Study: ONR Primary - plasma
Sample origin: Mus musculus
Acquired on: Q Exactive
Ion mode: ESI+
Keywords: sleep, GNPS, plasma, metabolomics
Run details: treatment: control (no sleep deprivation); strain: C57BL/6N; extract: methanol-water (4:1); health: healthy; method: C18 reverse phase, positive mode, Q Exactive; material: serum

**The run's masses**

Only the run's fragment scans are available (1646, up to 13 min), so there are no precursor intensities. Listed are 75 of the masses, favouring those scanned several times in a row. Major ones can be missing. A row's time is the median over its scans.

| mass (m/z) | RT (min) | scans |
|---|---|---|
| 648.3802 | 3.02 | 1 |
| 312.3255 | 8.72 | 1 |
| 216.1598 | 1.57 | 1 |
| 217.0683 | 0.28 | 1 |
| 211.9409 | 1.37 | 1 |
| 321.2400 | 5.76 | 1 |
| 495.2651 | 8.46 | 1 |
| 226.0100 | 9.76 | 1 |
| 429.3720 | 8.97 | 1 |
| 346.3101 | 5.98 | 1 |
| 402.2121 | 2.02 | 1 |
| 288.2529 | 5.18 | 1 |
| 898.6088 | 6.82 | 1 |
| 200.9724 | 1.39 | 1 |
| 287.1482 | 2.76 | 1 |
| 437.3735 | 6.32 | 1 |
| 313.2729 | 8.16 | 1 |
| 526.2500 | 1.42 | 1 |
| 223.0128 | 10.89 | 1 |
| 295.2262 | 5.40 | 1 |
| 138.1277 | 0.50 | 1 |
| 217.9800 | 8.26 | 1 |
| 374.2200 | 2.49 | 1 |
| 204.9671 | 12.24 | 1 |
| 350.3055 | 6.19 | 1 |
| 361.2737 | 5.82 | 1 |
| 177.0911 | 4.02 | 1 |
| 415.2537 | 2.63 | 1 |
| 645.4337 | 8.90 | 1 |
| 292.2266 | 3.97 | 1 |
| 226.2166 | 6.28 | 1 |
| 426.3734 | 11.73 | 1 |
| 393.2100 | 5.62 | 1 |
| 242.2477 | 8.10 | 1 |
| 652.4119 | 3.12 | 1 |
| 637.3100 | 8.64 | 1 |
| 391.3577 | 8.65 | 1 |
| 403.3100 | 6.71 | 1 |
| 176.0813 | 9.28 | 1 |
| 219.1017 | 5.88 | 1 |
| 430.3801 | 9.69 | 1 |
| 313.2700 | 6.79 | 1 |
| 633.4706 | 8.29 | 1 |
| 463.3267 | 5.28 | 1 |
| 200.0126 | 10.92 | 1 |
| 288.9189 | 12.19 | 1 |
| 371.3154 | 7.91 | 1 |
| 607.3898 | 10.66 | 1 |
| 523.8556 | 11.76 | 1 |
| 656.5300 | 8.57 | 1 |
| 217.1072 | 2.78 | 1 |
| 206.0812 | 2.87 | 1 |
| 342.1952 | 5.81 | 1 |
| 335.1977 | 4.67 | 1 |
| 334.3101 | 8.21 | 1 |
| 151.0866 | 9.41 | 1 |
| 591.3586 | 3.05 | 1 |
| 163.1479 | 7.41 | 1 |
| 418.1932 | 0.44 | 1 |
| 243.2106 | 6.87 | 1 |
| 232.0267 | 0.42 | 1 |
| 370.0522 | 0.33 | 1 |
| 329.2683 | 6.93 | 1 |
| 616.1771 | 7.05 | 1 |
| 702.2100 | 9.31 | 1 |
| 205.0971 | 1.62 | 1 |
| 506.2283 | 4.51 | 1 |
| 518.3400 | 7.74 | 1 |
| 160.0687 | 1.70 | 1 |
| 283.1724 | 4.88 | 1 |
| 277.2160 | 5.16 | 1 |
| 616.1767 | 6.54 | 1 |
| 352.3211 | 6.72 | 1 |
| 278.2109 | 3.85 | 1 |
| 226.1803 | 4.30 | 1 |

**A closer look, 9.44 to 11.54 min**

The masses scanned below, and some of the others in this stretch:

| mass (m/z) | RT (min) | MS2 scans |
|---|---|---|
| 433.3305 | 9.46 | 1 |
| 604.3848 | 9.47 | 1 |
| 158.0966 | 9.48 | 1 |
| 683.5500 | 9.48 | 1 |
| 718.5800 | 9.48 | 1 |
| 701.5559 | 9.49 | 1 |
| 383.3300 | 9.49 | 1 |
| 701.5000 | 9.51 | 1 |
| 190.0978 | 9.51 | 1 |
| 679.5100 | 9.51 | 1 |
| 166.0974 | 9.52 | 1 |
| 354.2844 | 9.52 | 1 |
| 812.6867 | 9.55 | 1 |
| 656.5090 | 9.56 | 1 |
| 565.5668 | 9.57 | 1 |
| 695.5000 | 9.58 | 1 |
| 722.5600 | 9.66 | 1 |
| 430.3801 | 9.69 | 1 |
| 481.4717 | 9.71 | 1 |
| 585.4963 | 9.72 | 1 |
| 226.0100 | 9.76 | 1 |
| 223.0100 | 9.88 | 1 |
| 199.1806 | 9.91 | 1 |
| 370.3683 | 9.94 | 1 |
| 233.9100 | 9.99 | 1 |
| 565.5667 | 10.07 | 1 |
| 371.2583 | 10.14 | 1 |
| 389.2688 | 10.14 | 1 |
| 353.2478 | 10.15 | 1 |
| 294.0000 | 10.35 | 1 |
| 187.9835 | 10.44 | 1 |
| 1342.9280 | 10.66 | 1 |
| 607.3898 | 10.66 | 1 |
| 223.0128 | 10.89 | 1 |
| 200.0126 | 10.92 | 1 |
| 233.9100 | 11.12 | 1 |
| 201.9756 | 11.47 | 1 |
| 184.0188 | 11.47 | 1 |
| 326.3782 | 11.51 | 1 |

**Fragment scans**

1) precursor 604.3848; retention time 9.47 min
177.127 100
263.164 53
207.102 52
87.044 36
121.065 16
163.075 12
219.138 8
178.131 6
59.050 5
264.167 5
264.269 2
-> Likely Cc1cc(CCC(=O)OCCOCCOCCOC(=O)CCc2cc(C)c(O)c(C(C)(C)C)c2)cc(C(C)(C)C)c1O (C34H50O8, [M+NH4]+).
Candidates for C34H50O8 [M+NH4]+, with the chance of each: 0.85 Cc1cc(CCC(=O)OCCOCCOCCOC(=O)CCc2cc(C)c(O)c(C(C)(C)C)c2)cc(C(C)(C)C)c1O | 0.15 something else
Peak formulas, by exact mass: 263.164 C16H23O3+ (piece *CCOC(=O)CCc1cc(C)c(O)c(C(C)(C)C)c1) | 219.138 C14H19O2+ (piece *C(=O)CCc1cc(C)c(O)c(C(C)(C)C)c1) | 207.102 C12H15O3+ | 177.127 C12H17O+ (piece *Cc1cc(C)c(O)c(C(C)(C)C)c1) | 163.075 C10H11O2+ | 121.065 C8H9O+ | 87.044 C4H7O2+ | 59.050 C3H7O+

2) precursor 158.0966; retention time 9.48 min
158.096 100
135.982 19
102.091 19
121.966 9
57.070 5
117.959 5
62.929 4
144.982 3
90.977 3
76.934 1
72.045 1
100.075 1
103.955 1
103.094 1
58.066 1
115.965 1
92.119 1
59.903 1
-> Reads as inorganic or metal-containing ion. This scan alone may not settle the call.

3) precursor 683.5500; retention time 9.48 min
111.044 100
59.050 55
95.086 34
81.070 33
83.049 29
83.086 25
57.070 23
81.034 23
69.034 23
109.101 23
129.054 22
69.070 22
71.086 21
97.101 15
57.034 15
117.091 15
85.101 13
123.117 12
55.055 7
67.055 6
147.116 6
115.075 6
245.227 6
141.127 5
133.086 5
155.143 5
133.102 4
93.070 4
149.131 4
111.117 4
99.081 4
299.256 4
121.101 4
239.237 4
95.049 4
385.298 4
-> By mass alone: 147.116 C11H15+, 141.127 C9H17O+, 133.086 C6H13O3+, 129.054 C6H9O3+, 123.117 C9H15+, 117.091 C6H13O2+, 115.075 C6H11O2+, 111.044 C6H7O2+, 109.101 C8H13+, 97.101 C7H13+, 95.086 C7H11+, 85.101 C6H13+, 83.086 C6H11+, 83.049 C5H7O+, 81.070 C6H9+, 81.034 C5H5O+, 71.086 C5H11+, 69.070 C5H9+, 69.034 C4H5O+, 67.055 C5H7+, 59.050 C3H7O+, 57.070 C4H9+, 57.034 C3H5O+, 55.055 C4H7+. No confident formula. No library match.

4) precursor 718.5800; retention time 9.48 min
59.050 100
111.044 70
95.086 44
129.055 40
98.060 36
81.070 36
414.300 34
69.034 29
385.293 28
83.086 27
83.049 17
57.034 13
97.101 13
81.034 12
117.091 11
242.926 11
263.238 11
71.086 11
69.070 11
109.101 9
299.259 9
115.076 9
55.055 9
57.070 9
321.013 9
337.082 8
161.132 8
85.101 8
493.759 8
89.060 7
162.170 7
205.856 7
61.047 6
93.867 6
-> Best ion formula, uncertain: C40H80NO9+. This scan alone may not settle the call.
Peak formulas, by exact mass: 385.293 C22H41O5+ | 299.259 C18H35O3+ | 161.132 C12H17+ | 129.055 C6H9O3+ | 117.091 C6H13O2+ | 115.076 C6H11O2+ | 111.044 C6H7O2+ | 109.101 C8H13+ | 98.060 C5H8NO+ | 97.101 C7H13+ | 95.086 C7H11+ | 85.101 C6H13+ | 83.086 C6H11+ | 83.049 C5H7O+ | 81.070 C6H9+ | 81.034 C5H5O+ | 71.086 C5H11+ | 69.070 C5H9+ | 69.034 C4H5O+ | 59.050 C3H7O+ | 57.070 C4H9+ | 57.034 C3H5O+ | 55.055 C4H7+

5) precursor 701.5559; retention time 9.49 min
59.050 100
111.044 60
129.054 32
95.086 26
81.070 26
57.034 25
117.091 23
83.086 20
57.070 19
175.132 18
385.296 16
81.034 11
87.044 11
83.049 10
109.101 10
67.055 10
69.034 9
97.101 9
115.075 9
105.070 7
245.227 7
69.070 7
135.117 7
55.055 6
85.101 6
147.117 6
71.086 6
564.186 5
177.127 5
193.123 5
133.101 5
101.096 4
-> Formula candidates: C40H77O9+ 0.86. Top candidate: [M+H]+ of C40H76O9. If C40H77O9+: fragment formulas: 385.296 C22H41O5+, 245.227 C18H29+, 193.123 C12H17O2+, 177.127 C12H17O+, 175.132 C9H19O3+, 147.117 C11H15+, 135.117 C10H15+, 133.101 C10H13+, 129.054 C6H9O3+, 117.091 C6H13O2+, 115.075 C6H11O2+, 111.044 C6H7O2+, 109.101 C8H13+, 105.070 C8H9+, 101.096 C6H13O+, 97.101 C7H13+, 95.086 C7H11+, 87.044 C4H7O2+, 85.101 C6H13+, 83.086 C6H11+, 83.049 C5H7O+, 81.070 C6H9+, 81.034 C5H5O+, 71.086 C5H11+, 69.070 C5H9+, 69.034 C4H5O+, 67.055 C5H7+, 59.050 C3H7O+, 57.070 C4H9+, 57.034 C3H5O+, 55.055 C4H7+. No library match.

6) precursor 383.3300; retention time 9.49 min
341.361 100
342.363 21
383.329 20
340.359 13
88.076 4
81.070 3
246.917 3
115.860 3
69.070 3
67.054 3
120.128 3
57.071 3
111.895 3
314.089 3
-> Best ion formula, uncertain: C27H43O+. This scan alone may not settle the call. Much of the strong signal is not assigned to this ion.

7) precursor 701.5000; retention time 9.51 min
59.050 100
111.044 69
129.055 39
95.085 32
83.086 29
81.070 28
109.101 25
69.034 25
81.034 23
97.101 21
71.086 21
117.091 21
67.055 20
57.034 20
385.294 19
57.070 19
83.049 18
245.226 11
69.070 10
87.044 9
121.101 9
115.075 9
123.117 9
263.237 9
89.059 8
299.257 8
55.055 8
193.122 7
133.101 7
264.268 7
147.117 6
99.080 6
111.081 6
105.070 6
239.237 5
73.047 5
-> By mass alone: 147.117 C11H15+, 133.101 C10H13+, 129.055 C6H9O3+, 123.117 C9H15+, 121.101 C9H13+, 117.091 C6H13O2+, 115.075 C6H11O2+, 111.081 C7H11O+, 111.044 C6H7O2+, 109.101 C8H13+, 105.070 C8H9+, 99.080 C6H11O+, 97.101 C7H13+, 95.085 C7H11+, 89.059 C4H9O2+, 87.044 C4H7O2+, 83.086 C6H11+, 83.049 C5H7O+, 81.070 C6H9+, 81.034 C5H5O+, 71.086 C5H11+, 69.070 C5H9+, 69.034 C4H5O+, 67.055 C5H7+, 59.050 C3H7O+, 57.070 C4H9+, 57.034 C3H5O+, 55.055 C4H7+. Formula candidates: C42H69O8+ 0.41. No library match.

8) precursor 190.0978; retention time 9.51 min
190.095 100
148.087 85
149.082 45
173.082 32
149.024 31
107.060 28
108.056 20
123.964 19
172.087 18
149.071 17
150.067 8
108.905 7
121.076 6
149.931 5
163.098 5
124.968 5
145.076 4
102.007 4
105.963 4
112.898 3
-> Neutral losses: H2O to 172.087, C2H2O to 148.087. By mass alone: 172.087 C10H10N3+, 149.082 C7H9N4+, 148.087 C8H10N3+, 145.076 C9H9N2+, 121.076 C7H9N2+, 108.056 C5H6N3+, 107.060 C6H7N2+. No confident formula. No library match.

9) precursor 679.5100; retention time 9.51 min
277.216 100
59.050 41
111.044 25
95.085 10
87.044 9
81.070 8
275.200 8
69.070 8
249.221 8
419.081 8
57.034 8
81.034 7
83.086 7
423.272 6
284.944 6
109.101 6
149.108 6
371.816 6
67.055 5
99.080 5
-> By mass alone: 111.044 C6H7O2+, 109.101 C8H13+, 99.080 C6H11O+, 95.085 C7H11+, 87.044 C4H7O2+, 83.086 C6H11+, 81.070 C6H9+, 81.034 C5H5O+, 69.070 C5H9+, 67.055 C5H7+, 59.050 C3H7O+, 57.034 C3H5O+. Formula candidates: C35H71N2O10+ 0.43. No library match.

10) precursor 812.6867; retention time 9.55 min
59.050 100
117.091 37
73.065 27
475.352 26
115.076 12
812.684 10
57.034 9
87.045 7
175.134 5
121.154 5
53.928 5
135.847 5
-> By mass alone: 117.091 C6H13O2+, 115.076 C6H11O2+, 87.045 C4H7O2+, 73.065 C4H9O+, 59.050 C3H7O+, 57.034 C3H5O+. No confident formula. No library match.

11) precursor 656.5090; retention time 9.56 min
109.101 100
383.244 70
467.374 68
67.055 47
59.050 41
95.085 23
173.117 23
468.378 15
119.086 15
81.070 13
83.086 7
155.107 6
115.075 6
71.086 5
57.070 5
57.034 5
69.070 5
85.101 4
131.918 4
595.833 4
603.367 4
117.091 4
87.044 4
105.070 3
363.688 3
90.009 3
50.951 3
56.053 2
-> Ion C37H70NO8+, likely [M+NH4]+ of C37H66O8; structure open.
Peak formulas, by exact mass: 467.374 C28H51O5+ | 383.244 C21H35O6+ | 173.117 C9H17O3+ | 155.107 C9H15O2+ | 119.086 C9H11+ | 115.075 C6H11O2+ | 109.101 C8H13+ | 95.085 C7H11+ | 85.101 C6H13+ | 83.086 C6H11+ | 81.070 C6H9+ | 71.086 C5H11+ | 69.070 C5H9+ | 67.055 C5H7+ | 59.050 C3H7O+ | 57.070 C4H9+ | 57.034 C3H5O+

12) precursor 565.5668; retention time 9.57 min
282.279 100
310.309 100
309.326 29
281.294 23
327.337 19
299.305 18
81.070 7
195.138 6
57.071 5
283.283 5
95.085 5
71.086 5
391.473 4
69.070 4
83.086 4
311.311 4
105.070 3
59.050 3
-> [M+H]+ of C36H72N2O2; probably N-[2-(hexadecanoylamino)ethyl]octadecanamide, CCCCCCCCCCCCCCCCCC(=O)NCCNC(=O)CCCCCCCCCCCCCCC or a near isomer.
Peak formulas, by exact mass: 327.337 C20H43N2O+ | 310.309 C20H40NO+ | 309.326 C20H41N2+ | 299.305 C18H39N2O+ | 282.279 C18H36NO+ | 281.294 C18H37N2+ | 195.138 C12H19O2+ | 95.085 C7H11+ | 81.070 C6H9+ | 71.086 C5H11+ | 57.071 C4H9+

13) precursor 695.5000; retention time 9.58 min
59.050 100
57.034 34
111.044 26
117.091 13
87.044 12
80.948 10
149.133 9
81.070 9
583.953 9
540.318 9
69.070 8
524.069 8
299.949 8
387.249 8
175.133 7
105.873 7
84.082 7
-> By mass alone: 149.133 C11H17+, 111.044 C6H7O2+, 87.044 C4H7O2+, 81.070 C6H9+, 69.070 C5H9+, 59.050 C3H7O+, 57.034 C3H5O+. Formula candidates: C42H67N2O6+ 0.16. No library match.

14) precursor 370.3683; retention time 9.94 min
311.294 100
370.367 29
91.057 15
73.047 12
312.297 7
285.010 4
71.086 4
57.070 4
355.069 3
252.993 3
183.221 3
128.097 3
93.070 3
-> The ion is C23H48NO2+. This scan alone may not settle the call.
Peak formulas, by exact mass: 370.367 C23H48NO2+ (precursor) | 311.294 C20H39O2+ (C3H9N lost)

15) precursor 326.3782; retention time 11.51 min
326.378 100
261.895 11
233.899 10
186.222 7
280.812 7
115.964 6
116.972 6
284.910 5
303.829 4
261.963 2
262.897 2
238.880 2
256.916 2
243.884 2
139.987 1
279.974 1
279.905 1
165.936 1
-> Best ion formula, uncertain: C22H48N+.

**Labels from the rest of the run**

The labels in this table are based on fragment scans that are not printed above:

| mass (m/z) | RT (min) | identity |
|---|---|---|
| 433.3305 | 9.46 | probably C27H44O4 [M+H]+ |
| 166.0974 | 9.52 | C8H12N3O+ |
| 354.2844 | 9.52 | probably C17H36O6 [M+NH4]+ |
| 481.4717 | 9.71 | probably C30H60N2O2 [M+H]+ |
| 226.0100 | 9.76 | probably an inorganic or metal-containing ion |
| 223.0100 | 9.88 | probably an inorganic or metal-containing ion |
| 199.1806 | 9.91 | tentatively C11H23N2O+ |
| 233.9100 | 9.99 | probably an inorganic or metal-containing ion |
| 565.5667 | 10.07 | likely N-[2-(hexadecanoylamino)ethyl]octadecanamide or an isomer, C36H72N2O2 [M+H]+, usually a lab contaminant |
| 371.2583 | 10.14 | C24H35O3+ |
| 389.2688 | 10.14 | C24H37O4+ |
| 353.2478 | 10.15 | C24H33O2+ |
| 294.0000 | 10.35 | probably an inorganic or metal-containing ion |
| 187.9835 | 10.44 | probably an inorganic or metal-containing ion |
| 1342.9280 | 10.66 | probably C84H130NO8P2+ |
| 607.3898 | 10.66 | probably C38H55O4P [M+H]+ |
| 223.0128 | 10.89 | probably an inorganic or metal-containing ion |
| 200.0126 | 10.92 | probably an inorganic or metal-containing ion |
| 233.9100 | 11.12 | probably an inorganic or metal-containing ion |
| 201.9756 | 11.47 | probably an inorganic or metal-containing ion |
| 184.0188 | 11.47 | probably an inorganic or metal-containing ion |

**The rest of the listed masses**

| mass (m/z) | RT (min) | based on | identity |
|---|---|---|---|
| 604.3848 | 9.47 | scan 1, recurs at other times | likely Cc1cc(CCC(=O)OCCOCCOCCOC(=O)CCc2cc(C)c(O)c(C(C)(C)C)c2)cc(C(C)(C)C)c1O, C34H50O8 [M+NH4]+, usually a lab contaminant (perhaps background, or a peak's tail) |
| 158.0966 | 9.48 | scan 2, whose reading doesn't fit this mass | not assigned |
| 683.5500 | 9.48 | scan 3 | not assigned |
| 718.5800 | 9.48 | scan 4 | tentatively C40H80NO9+ |
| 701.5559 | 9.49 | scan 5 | not assigned |
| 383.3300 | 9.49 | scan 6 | tentatively C27H43O+ (the spectrum may be mixed) |
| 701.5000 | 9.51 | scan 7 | not assigned |
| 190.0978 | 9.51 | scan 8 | not assigned |
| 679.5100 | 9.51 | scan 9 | not assigned |
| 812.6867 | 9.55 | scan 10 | not assigned |
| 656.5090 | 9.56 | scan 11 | probably C37H66O8 [M+NH4]+ |
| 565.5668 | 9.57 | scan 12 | likely N-[2-(hexadecanoylamino)ethyl]octadecanamide or an isomer, C36H72N2O2 [M+H]+, usually a lab contaminant |
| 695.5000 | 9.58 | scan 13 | not assigned |
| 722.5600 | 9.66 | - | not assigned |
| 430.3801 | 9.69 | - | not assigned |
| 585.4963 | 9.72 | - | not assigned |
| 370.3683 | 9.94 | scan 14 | probably C23H48NO2+ |
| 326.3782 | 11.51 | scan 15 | tentatively C22H48N+ |